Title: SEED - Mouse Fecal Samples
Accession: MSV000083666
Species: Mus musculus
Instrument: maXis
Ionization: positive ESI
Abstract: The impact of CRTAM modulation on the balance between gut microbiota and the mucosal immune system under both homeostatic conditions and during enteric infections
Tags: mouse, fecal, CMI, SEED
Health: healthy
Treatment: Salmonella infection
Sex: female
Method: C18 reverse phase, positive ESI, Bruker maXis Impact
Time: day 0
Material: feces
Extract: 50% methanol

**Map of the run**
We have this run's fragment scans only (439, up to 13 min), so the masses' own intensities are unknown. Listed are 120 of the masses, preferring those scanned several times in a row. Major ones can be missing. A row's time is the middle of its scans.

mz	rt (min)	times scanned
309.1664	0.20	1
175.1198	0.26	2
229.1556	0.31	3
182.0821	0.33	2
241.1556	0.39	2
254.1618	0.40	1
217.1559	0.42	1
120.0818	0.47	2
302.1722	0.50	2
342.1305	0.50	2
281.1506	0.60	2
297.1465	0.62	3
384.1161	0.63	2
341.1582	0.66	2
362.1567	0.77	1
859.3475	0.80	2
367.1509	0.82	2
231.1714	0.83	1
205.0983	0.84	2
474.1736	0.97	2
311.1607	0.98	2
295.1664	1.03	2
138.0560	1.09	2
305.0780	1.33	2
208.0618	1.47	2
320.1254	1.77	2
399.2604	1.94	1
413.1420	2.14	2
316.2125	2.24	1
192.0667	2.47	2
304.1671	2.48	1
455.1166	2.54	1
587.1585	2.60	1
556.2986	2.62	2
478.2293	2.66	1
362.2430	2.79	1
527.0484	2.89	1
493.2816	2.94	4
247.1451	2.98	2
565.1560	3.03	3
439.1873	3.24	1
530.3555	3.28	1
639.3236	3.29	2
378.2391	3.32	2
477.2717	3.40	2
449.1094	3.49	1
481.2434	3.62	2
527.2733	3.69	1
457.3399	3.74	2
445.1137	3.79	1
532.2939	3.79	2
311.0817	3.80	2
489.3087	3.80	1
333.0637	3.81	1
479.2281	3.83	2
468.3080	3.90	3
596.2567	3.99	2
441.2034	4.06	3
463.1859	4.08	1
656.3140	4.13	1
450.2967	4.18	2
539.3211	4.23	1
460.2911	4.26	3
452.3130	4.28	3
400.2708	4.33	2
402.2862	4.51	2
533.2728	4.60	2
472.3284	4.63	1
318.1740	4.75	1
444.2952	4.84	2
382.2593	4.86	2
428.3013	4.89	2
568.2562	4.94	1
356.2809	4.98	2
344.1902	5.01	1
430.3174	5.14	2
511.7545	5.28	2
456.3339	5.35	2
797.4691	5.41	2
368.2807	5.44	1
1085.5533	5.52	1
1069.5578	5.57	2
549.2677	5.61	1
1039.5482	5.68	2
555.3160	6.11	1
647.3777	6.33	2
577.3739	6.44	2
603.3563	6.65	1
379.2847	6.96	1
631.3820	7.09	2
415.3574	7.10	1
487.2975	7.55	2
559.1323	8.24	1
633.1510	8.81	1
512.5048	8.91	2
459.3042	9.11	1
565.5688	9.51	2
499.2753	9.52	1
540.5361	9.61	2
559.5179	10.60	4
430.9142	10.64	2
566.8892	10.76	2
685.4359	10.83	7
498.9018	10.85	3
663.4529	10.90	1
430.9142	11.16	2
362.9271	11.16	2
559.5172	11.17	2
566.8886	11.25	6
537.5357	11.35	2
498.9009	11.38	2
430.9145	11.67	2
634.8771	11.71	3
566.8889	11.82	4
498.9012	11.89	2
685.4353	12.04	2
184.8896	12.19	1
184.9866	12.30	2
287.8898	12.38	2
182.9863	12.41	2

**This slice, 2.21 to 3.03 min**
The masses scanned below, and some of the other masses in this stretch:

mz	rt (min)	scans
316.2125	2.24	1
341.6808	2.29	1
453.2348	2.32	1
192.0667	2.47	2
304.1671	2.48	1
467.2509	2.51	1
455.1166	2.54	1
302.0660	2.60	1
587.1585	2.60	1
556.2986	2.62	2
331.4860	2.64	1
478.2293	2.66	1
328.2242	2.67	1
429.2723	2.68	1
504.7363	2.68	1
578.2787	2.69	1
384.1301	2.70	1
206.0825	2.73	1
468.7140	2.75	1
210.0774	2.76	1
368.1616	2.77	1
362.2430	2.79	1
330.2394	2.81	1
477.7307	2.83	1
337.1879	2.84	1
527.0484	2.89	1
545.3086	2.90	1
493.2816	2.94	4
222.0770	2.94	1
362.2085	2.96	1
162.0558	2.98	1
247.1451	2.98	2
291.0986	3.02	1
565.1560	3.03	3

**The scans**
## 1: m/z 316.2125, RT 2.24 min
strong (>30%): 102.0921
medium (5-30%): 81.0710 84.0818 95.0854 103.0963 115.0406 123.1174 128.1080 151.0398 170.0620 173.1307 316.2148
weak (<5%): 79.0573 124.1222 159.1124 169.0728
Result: Likely formula C16H29NO5 ([M+H]+, ion C16H30NO5+). Confidence 0.89. Likely class: Fatty Acyls.
Possible structures for C16H29NO5 [M+H]+ (probability):
- 0.11 COC(=O)CCC(=O)OCCN1C(C)(C)CC(O)CC1(C)C
- 0.03 CC1(C)CC(OC(=O)CCCC(=O)O)CC(C)(C)N1CCO (in silico)
- 0.03 COC(=O)CCC(=O)OC1CC(C)(C)N(CCO)C(C)(C)C1 (in silico)
- 0.83 something else
Peaks:
- 316.2148 precursor
- 151.0398 C8H7O3+
- 128.1080 C7H14NO+
- 123.1174 C9H15+
- 115.0406 C5H7O3+
- 102.0921 C5H12NO+
- 95.0854 C7H11+
- 84.0818 C5H10N+
- 81.0710 C6H9+

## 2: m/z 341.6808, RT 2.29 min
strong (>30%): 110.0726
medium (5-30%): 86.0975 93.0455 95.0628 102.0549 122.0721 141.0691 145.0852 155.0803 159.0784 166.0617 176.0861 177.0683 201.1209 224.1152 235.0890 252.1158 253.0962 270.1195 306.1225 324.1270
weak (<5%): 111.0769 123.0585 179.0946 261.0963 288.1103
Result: Small ions: 102.0549 C4H8NO2+, 86.0975 C5H12N+. Often a marker: 86.0975 (leucine or isoleucine immonium); isomers are possible.

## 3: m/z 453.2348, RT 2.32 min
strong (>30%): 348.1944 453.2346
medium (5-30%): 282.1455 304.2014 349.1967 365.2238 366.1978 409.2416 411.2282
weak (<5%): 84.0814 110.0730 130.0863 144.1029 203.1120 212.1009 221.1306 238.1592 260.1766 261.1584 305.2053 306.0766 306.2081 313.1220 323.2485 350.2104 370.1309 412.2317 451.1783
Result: Best ion formula, uncertain: C21H33N4O7+. This scan alone may not settle the call. Confidence 0.72.
Peaks:
- 453.2346 precursor
- 411.2282 C19H31N4O6+
- 365.2238 C20H31NO5+•
- 350.2104 C18H28N3O4+
- 348.1944 C18H26N3O4+
- 282.1455 C13H20N3O4+
- 261.1584 C10H21N4O4+
- 260.1766 C15H22N3O+
- 238.1592 C17H20N+
- 221.1306 C12H17N2O2+
- 144.1029 C7H14NO2+
- 130.0863 C6H12NO2+
- 110.0730 C5H8N3+
- 84.0814 C5H10N+

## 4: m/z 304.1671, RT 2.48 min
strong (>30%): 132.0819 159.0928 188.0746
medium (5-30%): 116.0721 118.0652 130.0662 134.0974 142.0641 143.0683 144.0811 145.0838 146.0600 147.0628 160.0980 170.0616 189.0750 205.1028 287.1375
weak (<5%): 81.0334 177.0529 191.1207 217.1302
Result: Tentatively Val-trp, CC(C)C(N)C(=O)NC(Cc1c[nH]c2ccccc12)C(=O)O or a related isomer (C16H21N3O3, [M+H]+). Confidence 0.59. Likely class: Carboxylic acids and derivatives.
Peaks:
- 170.0616 C11H8NO+
- 159.0928 C10H11N2+
- 146.0600 C9H8NO+
- 144.0811 C10H10N+
- 134.0974 C9H12N+
- 132.0819 C9H10N+
- 130.0662 C9H8N+
- 118.0652 C8H8N+
- 116.0721 C5H10NO2+
- 81.0334 C5H5O+

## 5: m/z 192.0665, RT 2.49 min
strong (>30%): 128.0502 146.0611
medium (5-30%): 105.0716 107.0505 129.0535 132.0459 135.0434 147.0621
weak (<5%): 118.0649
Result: Likely (2-oxo-2,3-dihydro-1H-indol-3-yl)acetic acid, O=C(O)CC1C(O)=Nc2ccccc21 (C10H9NO3, [M+H]+). Confidence 0.88. Likely class: Indoles and derivatives.
Possible structures for C10H9NO3 [M+H]+ (probability):
- 0.88 (2-oxo-2,3-dihydro-1H-indol-3-yl)acetic acid, O=C(O)CC1C(O)=Nc2ccccc21
- 0.12 something else
Peaks:
- 146.0611 C9H8NO+
- 132.0459 C8H6NO+ (piece *C1C(O)=Nc2ccccc21)
- 128.0502 C9H6N+
- 107.0505 C7H7O+
- 105.0716 C8H9+

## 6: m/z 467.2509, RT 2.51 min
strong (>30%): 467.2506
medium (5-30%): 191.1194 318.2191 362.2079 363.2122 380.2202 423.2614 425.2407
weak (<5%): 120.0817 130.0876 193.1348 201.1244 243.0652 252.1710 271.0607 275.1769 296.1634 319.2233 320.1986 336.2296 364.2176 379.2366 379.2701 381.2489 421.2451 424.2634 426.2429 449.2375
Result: Best ion formula, uncertain: C22H35N4O7+. Confidence 0.58.
Possible structures for C22H34N4O7 [M+H]+ (probability):
- 0.23 CC(=O)NC(CCCCN=c1ccn(CCCCC(NC(C)=O)C(=O)O)c(C)c1O)C(=O)O
- 0.77 something else
Peaks:
- 467.2506 precursor
- 425.2407 C20H33N4O6+
- 423.2614 C21H35N4O5+
- 421.2451 C21H33N4O5+
- 380.2202 C19H30N3O5+
- 379.2701 C20H35N4O3+
- 379.2366 C19H31N4O4+
- 336.2296 C18H30N3O3+
- 320.1986 C17H26N3O3+
- 318.2191 C18H28N3O2+
- 296.1634 C14H22N3O4+
- 275.1769 C16H23N2O2+
- 252.1710 C13H22N3O2+
- 201.1244 C9H17N2O3+
- 193.1348 C11H17N2O+
- 191.1194 C11H15N2O+
- 130.0876 C6H12NO2+
- 120.0817 C8H10N+

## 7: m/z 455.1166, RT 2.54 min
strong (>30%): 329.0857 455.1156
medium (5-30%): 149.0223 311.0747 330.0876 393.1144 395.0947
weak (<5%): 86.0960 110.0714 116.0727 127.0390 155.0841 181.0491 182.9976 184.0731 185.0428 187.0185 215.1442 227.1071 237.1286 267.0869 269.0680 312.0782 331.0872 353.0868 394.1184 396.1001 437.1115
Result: [M+Na]+ of C18H24O12; probably Licoagroside B, Cc1occc(=O)c1OC1OC(COC(=O)CC(C)(O)CC(=O)O)C(O)C(O)C1O or a near isomer. Confidence 0.70. Likely class: Saccharolipids.
Peaks:
- 455.1156 precursor
- 395.0947 C16H20NaO10+
- 329.0857 C12H18NaO9+
- 311.0747 C12H16NaO8+
- 269.0680 C12H13O7+
- 215.1442 C15H19O+
- 185.0428 C6H10NaO5+
- 149.0223 C6H6NaO3+

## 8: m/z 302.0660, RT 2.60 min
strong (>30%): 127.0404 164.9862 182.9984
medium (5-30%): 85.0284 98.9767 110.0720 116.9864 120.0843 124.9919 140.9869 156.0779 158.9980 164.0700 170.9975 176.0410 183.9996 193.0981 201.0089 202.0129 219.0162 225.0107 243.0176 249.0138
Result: Small ions: 127.0404 C6H7O3+, 85.0284 C4H5O2+.

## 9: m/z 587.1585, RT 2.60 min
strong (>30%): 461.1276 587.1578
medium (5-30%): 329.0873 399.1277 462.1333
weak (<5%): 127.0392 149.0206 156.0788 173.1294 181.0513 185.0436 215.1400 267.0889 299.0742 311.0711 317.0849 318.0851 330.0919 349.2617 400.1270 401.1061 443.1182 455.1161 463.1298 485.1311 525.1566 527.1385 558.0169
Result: Tentatively Cc1occc(=O)c1OC1OC(COC(=O)CC(C)(O)CC(=O)O)C(O)C(O)C1OC1OCC(O)(CO)C1O or a related isomer (C23H32O16, [M+Na]+). Confidence 0.66. Likely class: Saccharolipids.
Peaks:
- 587.1578 precursor
- 527.1385 C21H28NaO14+
- 461.1276 C17H26NaO13+
- 455.1161 C18H24NaO12+
- 399.1277 C16H24NaO10+
- 267.0889 C13H15O6+
- 185.0436 C6H10NaO5+
- 181.0513 C9H9O4+
- 127.0392 C6H7O3+

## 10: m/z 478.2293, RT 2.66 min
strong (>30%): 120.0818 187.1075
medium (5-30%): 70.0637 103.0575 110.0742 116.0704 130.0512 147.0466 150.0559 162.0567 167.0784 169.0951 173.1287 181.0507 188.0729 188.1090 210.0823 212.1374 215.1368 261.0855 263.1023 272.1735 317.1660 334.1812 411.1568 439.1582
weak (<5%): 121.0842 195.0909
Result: Best ion formula, uncertain: C22H32N5O7+. Confidence 0.56.
Possible structures for C22H31N5O7 [M+H]+ (probability):
- 0.11 CC(NC(=O)C1CCCN1C(=O)C(CO)NC(=O)CNC(=O)C(N)Cc1ccccc1)C(=O)O (in silico)
- 0.89 something else
Peaks:
- 317.1660 C21H21N2O+
- 272.1735 C11H22N5O3+
- 261.0855 C8H13N4O6+
- 212.1374 C5H18N5O4+
- 188.0729 C11H10NO2+
- 181.0507 C9H9O4+
- 173.1287 C8H17N2O2+
- 162.0567 C9H8NO2+
- 150.0559 C8H8NO2+
- 130.0512 C5H8NO3+
- 120.0818 C8H10N+
- 116.0704 C5H10NO2+

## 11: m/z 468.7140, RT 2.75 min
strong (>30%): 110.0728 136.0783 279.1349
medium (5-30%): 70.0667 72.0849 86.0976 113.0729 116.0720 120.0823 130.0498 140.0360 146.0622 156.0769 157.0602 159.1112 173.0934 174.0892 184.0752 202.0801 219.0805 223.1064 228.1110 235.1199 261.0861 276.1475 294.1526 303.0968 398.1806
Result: Small ions: 140.0360 C6H6NO3+, 120.0823 C8H10N+, 116.0720 C5H10NO2+, 113.0729 C5H9N2O+, 86.0976 C5H12N+, 70.0667 C4H8N+. Often a marker: 120.0823 (phenylalanine immonium), 70.0667 (proline immonium); isomers are possible.

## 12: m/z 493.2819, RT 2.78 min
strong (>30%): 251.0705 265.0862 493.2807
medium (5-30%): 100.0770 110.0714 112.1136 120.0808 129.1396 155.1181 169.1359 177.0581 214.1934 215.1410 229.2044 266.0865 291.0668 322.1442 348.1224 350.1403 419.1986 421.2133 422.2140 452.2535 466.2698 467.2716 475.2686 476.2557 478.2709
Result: Likely formula C28H36N4O4 ([M+H]+, ion C28H37N4O4+). This scan alone may not settle the call. Confidence 0.76.
Possible structures for C28H36N4O4 [M+H]+ (probability):
- 0.25 O=C1C2c3cc(ccc3OC2c2ccc(O)cc2)C2CC(O)=NCCCN1CCCCNCCCN2
- 0.09 O=C1CC2NCCCNCCCCN(CCCN1)C(=O)C=Cc1ccc(O)c(c1)Oc1ccc2cc1
- 0.08 O=C1CC2NCCCNCCCCN(CCCN1)C(=O)C1c3c(cccc32)OC1c1ccc(O)cc1
- 0.04 O=C1CC2NCCCCNCCCN(CCCN1)C(=O)C1c3cc2ccc3OC1c1ccc(O)cc1
- 0.54 something else
Peaks:
- 493.2807 precursor
- 476.2557 C28H34N3O4+
- 466.2698 C27H36N3O4+
- 421.2133 C25H29N2O4+
- 419.1986 C25H27N2O4+
- 350.1403 C21H20NO4+
- 348.1224 C19H16N4O3+•
- 291.0668 C18H11O4+
- 266.0865 C19H10N2+•
- 229.2044 C11H25N4O+
- 215.1410 C10H19N2O3+
- 214.1934 C11H24N3O+
- 177.0581 C13H7N+•
- 169.1359 C9H17N2O+
- 155.1181 C8H15N2O+
- 129.1396 C7H17N2+
- 120.0808 C8H10N+
- 112.1136 C7H14N+
- 110.0714 C5H8N3+
- 100.0770 C5H10NO+

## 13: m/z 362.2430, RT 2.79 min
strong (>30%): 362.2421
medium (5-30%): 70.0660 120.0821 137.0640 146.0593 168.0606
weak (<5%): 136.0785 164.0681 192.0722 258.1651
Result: Tentatively O=C1CCCCCNC(=O)CCCCCNC(=O)CCCCCN1 (C18H33N3O3, [M+Na]+). This ion alone may not settle the call. Confidence 0.66.
Peaks:
- 362.2421 precursor
- 164.0681 C7H11NNaO2+
- 146.0593 C7H9NNaO+
- 120.0821 C8H10N+
- 70.0660 C4H8N+

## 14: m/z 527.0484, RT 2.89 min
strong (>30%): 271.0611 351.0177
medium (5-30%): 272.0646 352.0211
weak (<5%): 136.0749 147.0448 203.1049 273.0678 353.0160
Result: Tentatively O=C(O)C1OC(Oc2cc(O)c3c(=O)cc(-c4ccc(OS(=O)(=O)O)cc4)oc3c2)C(O)C(O)C1O or a related isomer (C21H18O14S, [M+H]+). Confidence 0.51.
Possible structures for C21H18O14S [M+H]+ (probability):
- 0.35 O=C(O)C1OC(Oc2cc(O)c3c(=O)cc(-c4ccc(OS(=O)(=O)O)cc4)oc3c2)C(O)C(O)C1O
- 0.09 O=C(O)C1OC(Oc2cc(O)c3c(=O)c(-c4ccc(OS(=O)(=O)O)cc4)coc3c2)C(O)C(O)C1O
- 0.05 O=C(O)C1OC(Oc2ccc(-c3coc4cc(OS(=O)(=O)O)cc(O)c4c3=O)cc2)C(O)C(O)C1O
- 0.51 something else
Peaks:
- 351.0177 C15H11O8S+

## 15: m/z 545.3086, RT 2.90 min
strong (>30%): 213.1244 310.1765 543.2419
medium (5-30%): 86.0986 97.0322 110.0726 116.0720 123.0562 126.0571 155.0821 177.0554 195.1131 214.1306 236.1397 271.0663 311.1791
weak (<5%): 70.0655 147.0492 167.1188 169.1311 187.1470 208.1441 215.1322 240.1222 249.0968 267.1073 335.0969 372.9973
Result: Likely formula C27H40N6O6 ([M+H]+, ion C27H41N6O6+). Confidence 0.73.
Peaks:
- 267.1073 C6H15N6O6+
- 213.1244 C10H17N2O3+
- 195.1131 C10H15N2O2+
- 177.0554 C10H9O3+
- 155.0821 C7H11N2O2+
- 123.0562 C6H7N2O+
- 116.0720 C5H10NO2+
- 110.0726 C5H8N3+

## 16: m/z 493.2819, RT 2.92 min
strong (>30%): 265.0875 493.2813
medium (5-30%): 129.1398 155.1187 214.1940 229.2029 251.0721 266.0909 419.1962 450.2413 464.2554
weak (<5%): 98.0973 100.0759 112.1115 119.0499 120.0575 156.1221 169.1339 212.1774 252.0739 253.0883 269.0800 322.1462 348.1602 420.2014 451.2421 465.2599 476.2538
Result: Tentatively O=C1C2c3cc(ccc3OC2c2ccc(O)cc2)C2CC(O)=NCCCN1CCCCNCCCN2 or a related isomer (C28H36N4O4, [M+H]+). Confidence 0.51.
Possible structures for C28H36N4O4 [M+H]+ (probability):
- 0.35 O=C1C2c3cc(ccc3OC2c2ccc(O)cc2)C2CC(O)=NCCCN1CCCCNCCCN2
- 0.12 O=C1CC2NCCCNCCCCN(CCCN1)C(=O)C=Cc1ccc(O)c(c1)Oc1ccc2cc1
- 0.11 O=C1CC2NCCCNCCCCN(CCCN1)C(=O)C1c3c(cccc32)OC1c1ccc(O)cc1
- 0.06 O=C1CC2NCCCCNCCCN(CCCN1)C(=O)C1c3cc2ccc3OC1c1ccc(O)cc1
- 0.36 something else
Peaks:
- 493.2813 precursor
- 464.2554 C27H34N3O4+
- 450.2413 C26H32N3O4+
- 322.1462 C20H20NO3+
- 265.0875 C17H13O3+
- 253.0883 C16H13O3+
- 251.0721 C16H11O3+
- 229.2029 C11H25N4O+
- 212.1774 C11H22N3O+
- 155.1187 C8H15N2O+
- 129.1398 C7H17N2+
- 119.0499 C8H7O+
- 98.0973 C6H12N+

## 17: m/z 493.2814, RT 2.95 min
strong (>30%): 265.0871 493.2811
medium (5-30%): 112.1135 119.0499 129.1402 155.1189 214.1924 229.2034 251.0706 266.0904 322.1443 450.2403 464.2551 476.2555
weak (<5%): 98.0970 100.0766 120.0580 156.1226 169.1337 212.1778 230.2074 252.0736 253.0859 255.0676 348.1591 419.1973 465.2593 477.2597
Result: Tentatively O=C1C2c3cc(ccc3OC2c2ccc(O)cc2)C2CC(O)=NCCCN1CCCCNCCCN2 or a related isomer (C28H36N4O4, [M+H]+). Confidence 0.51.
Possible structures for C28H36N4O4 [M+H]+ (probability):
- 0.35 O=C1C2c3cc(ccc3OC2c2ccc(O)cc2)C2CC(O)=NCCCN1CCCCNCCCN2
- 0.12 O=C1CC2NCCCNCCCCN(CCCN1)C(=O)C=Cc1ccc(O)c(c1)Oc1ccc2cc1
- 0.11 O=C1CC2NCCCNCCCCN(CCCN1)C(=O)C1c3c(cccc32)OC1c1ccc(O)cc1
- 0.06 O=C1CC2NCCCCNCCCN(CCCN1)C(=O)C1c3cc2ccc3OC1c1ccc(O)cc1
- 0.36 something else
Peaks:
- 493.2811 precursor
- 476.2555 C28H34N3O4+
- 464.2551 C27H34N3O4+
- 450.2403 C26H32N3O4+
- 419.1973 C25H27N2O4+
- 265.0871 C17H13O3+
- 229.2034 C11H25N4O+
- 214.1924 C11H24N3O+
- 212.1778 C11H22N3O+
- 155.1189 C8H15N2O+
- 129.1402 C7H17N2+
- 119.0499 C8H7O+
- 112.1135 C7H14N+
- 100.0766 C5H10NO+
- 98.0970 C6H12N+

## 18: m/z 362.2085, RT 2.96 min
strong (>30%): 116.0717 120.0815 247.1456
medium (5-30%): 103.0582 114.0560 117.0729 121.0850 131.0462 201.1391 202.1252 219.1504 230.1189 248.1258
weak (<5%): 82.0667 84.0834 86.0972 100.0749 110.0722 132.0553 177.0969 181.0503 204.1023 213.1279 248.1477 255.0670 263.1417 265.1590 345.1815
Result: Tentatively Val-Phe-Pro, CC(C)C(N)C(=O)NC(Cc1ccccc1)C(=O)N1CCCC1C(=O)O or a related isomer (C19H27N3O4, [M+H]+). Confidence 0.52. Likely class: Carboxylic acids and derivatives.
Possible structures for C19H27N3O4 [M+H]+ (probability):
- 0.07 Val-Phe-Pro, CC(C)C(N)C(=O)NC(Cc1ccccc1)C(=O)N1CCCC1C(=O)O
- 0.05 Phe-Val-Pro, CC(C)C(NC(=O)C(N)Cc1ccccc1)C(=O)N1CCCC1C(=O)O
- 0.88 something else
Peaks:
- 263.1417 C14H19N2O3+
- 247.1456 C14H19N2O2+
- 230.1189 C14H16NO2+
- 219.1504 C13H19N2O+
- 213.1279 C15H17O+
- 202.1252 C13H16NO+
- 201.1391 C13H17N2+
- 131.0462 C4H7N2O3+
- 120.0815 C8H10N+
- 116.0717 C5H10NO2+
- 114.0560 C5H8NO2+

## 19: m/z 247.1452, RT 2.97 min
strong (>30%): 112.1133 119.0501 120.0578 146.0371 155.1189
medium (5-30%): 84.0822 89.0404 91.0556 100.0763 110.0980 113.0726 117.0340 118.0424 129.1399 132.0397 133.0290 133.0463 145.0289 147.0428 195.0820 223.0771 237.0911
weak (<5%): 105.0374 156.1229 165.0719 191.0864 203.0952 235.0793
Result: Candidate ion formulas, none certain: C14H19N2O2+, score 0.78. If C14H19N2O2+: assigned ions: 165.0719 C13H9+, 155.1189 C8H15N2O+, 145.0289 C9H5O2+, 133.0290 C8H5O2+, 119.0501 C8H7O+, 117.0340 C8H5O+, 113.0726 C5H9N2O+, 112.1133 C7H14N+, 110.0980 C7H12N+, 100.0763 C5H10NO+, 91.0556 C7H7+, 89.0404 C7H5+, 84.0822 C5H10N+.

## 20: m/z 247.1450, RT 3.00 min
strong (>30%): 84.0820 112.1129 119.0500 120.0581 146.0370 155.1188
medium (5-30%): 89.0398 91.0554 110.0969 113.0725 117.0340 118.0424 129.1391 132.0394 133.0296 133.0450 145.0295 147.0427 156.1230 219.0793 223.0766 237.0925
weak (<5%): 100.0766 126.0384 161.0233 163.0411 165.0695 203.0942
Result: Candidate ion formulas, none certain: C14H19N2O2+, score 0.71. If C14H19N2O2+: peaks explained: 155.1188 C8H15N2O+, 145.0295 C9H5O2+, 133.0296 C8H5O2+, 119.0500 C8H7O+, 117.0340 C8H5O+, 113.0725 C5H9N2O+, 112.1129 C7H14N+, 110.0969 C7H12N+, 100.0766 C5H10NO+, 91.0554 C7H7+, 89.0398 C7H5+, 84.0820 C5H10N+.

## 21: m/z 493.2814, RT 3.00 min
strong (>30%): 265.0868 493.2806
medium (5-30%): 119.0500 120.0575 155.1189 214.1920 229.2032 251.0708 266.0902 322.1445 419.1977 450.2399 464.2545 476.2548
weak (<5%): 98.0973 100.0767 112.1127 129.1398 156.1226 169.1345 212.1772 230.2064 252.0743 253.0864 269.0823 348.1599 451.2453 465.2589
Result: Tentatively O=C1C2c3cc(ccc3OC2c2ccc(O)cc2)C2CC(O)=NCCCN1CCCCNCCCN2 or a related isomer (C28H36N4O4, [M+H]+). Confidence 0.51. Likely class: 2-arylbenzofuran flavonoids.
Possible structures for C28H36N4O4 [M+H]+ (probability):
- 0.35 O=C1C2c3cc(ccc3OC2c2ccc(O)cc2)C2CC(O)=NCCCN1CCCCNCCCN2
- 0.12 O=C1CC2NCCCNCCCCN(CCCN1)C(=O)C=Cc1ccc(O)c(c1)Oc1ccc2cc1
- 0.11 O=C1CC2NCCCNCCCCN(CCCN1)C(=O)C1c3c(cccc32)OC1c1ccc(O)cc1
- 0.06 O=C1CC2NCCCCNCCCN(CCCN1)C(=O)C1c3cc2ccc3OC1c1ccc(O)cc1
- 0.36 something else
Peaks:
- 493.2806 precursor
- 476.2548 C28H34N3O4+
- 464.2545 C27H34N3O4+
- 450.2399 C26H32N3O4+
- 419.1977 C25H27N2O4+
- 265.0868 C17H13O3+
- 229.2032 C11H25N4O+
- 214.1920 C11H24N3O+
- 212.1772 C11H22N3O+
- 155.1189 C8H15N2O+
- 129.1398 C7H17N2+
- 119.0500 C8H7O+
- 112.1127 C7H14N+
- 100.0767 C5H10NO+
- 98.0973 C6H12N+

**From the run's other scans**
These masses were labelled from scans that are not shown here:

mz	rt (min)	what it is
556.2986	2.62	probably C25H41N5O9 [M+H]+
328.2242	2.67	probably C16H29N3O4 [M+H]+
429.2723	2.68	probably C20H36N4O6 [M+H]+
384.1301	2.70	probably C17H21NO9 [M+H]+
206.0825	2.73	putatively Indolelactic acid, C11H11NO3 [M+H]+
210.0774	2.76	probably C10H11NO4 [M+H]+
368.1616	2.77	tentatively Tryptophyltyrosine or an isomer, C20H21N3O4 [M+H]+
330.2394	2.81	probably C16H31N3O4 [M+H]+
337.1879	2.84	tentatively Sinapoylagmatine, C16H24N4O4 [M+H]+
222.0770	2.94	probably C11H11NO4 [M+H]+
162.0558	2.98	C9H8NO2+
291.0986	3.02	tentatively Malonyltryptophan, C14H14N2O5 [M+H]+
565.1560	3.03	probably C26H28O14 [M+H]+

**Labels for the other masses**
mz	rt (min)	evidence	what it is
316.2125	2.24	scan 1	probably C16H29NO5 [M+H]+
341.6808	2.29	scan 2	not assigned
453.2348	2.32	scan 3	tentatively C21H33N4O7+
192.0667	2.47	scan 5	likely (2-oxo-2,3-dihydro-1H-indol-3-yl)acetic acid, C10H9NO3 [M+H]+
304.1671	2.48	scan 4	tentatively Val-trp or an isomer, C16H21N3O3 [M+H]+
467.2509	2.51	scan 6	tentatively C22H35N4O7+
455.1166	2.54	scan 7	likely Licoagroside B or an isomer, C18H24O12 [M+Na]+
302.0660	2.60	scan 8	not assigned
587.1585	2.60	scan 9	tentatively Cc1occc(=O)c1OC1OC(COC(=O)CC(C)(O)CC(=O)O)C(O)C(O)C1OC1OCC(O)(CO)C1O or an isomer, C23H32O16 [M+Na]+
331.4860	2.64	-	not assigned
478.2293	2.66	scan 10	tentatively C22H32N5O7+
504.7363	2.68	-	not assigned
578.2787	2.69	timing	probably [M+Na]+ of the molecule that gives 556.2986 (C25H41N5O9)
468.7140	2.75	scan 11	not assigned
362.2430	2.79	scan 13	tentatively O=C1CCCCCNC(=O)CCCCCNC(=O)CCCCCN1, C18H33N3O3 [M+Na]+, usually a lab contaminant
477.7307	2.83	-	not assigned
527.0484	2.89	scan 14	tentatively O=C(O)C1OC(Oc2cc(O)c3c(=O)cc(-c4ccc(OS(=O)(=O)O)cc4)oc3c2)C(O)C(O)C1O or an isomer, C21H18O14S [M+H]+
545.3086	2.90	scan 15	probably C27H40N6O6 [M+H]+
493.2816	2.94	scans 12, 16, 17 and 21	tentatively O=C1C2c3cc(ccc3OC2c2ccc(O)cc2)C2CC(O)=NCCCN1CCCCNCCCN2 or an isomer, C28H36N4O4 [M+H]+
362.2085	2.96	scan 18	tentatively Val-Phe-Pro or an isomer, C19H27N3O4 [M+H]+
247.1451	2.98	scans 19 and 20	not assigned

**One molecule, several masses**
- At 2.62 min, 2 masses probably come from one molecule, C25H41N5O9: 556.2986 [M+H]+ and 578.2787 [M+Na]+.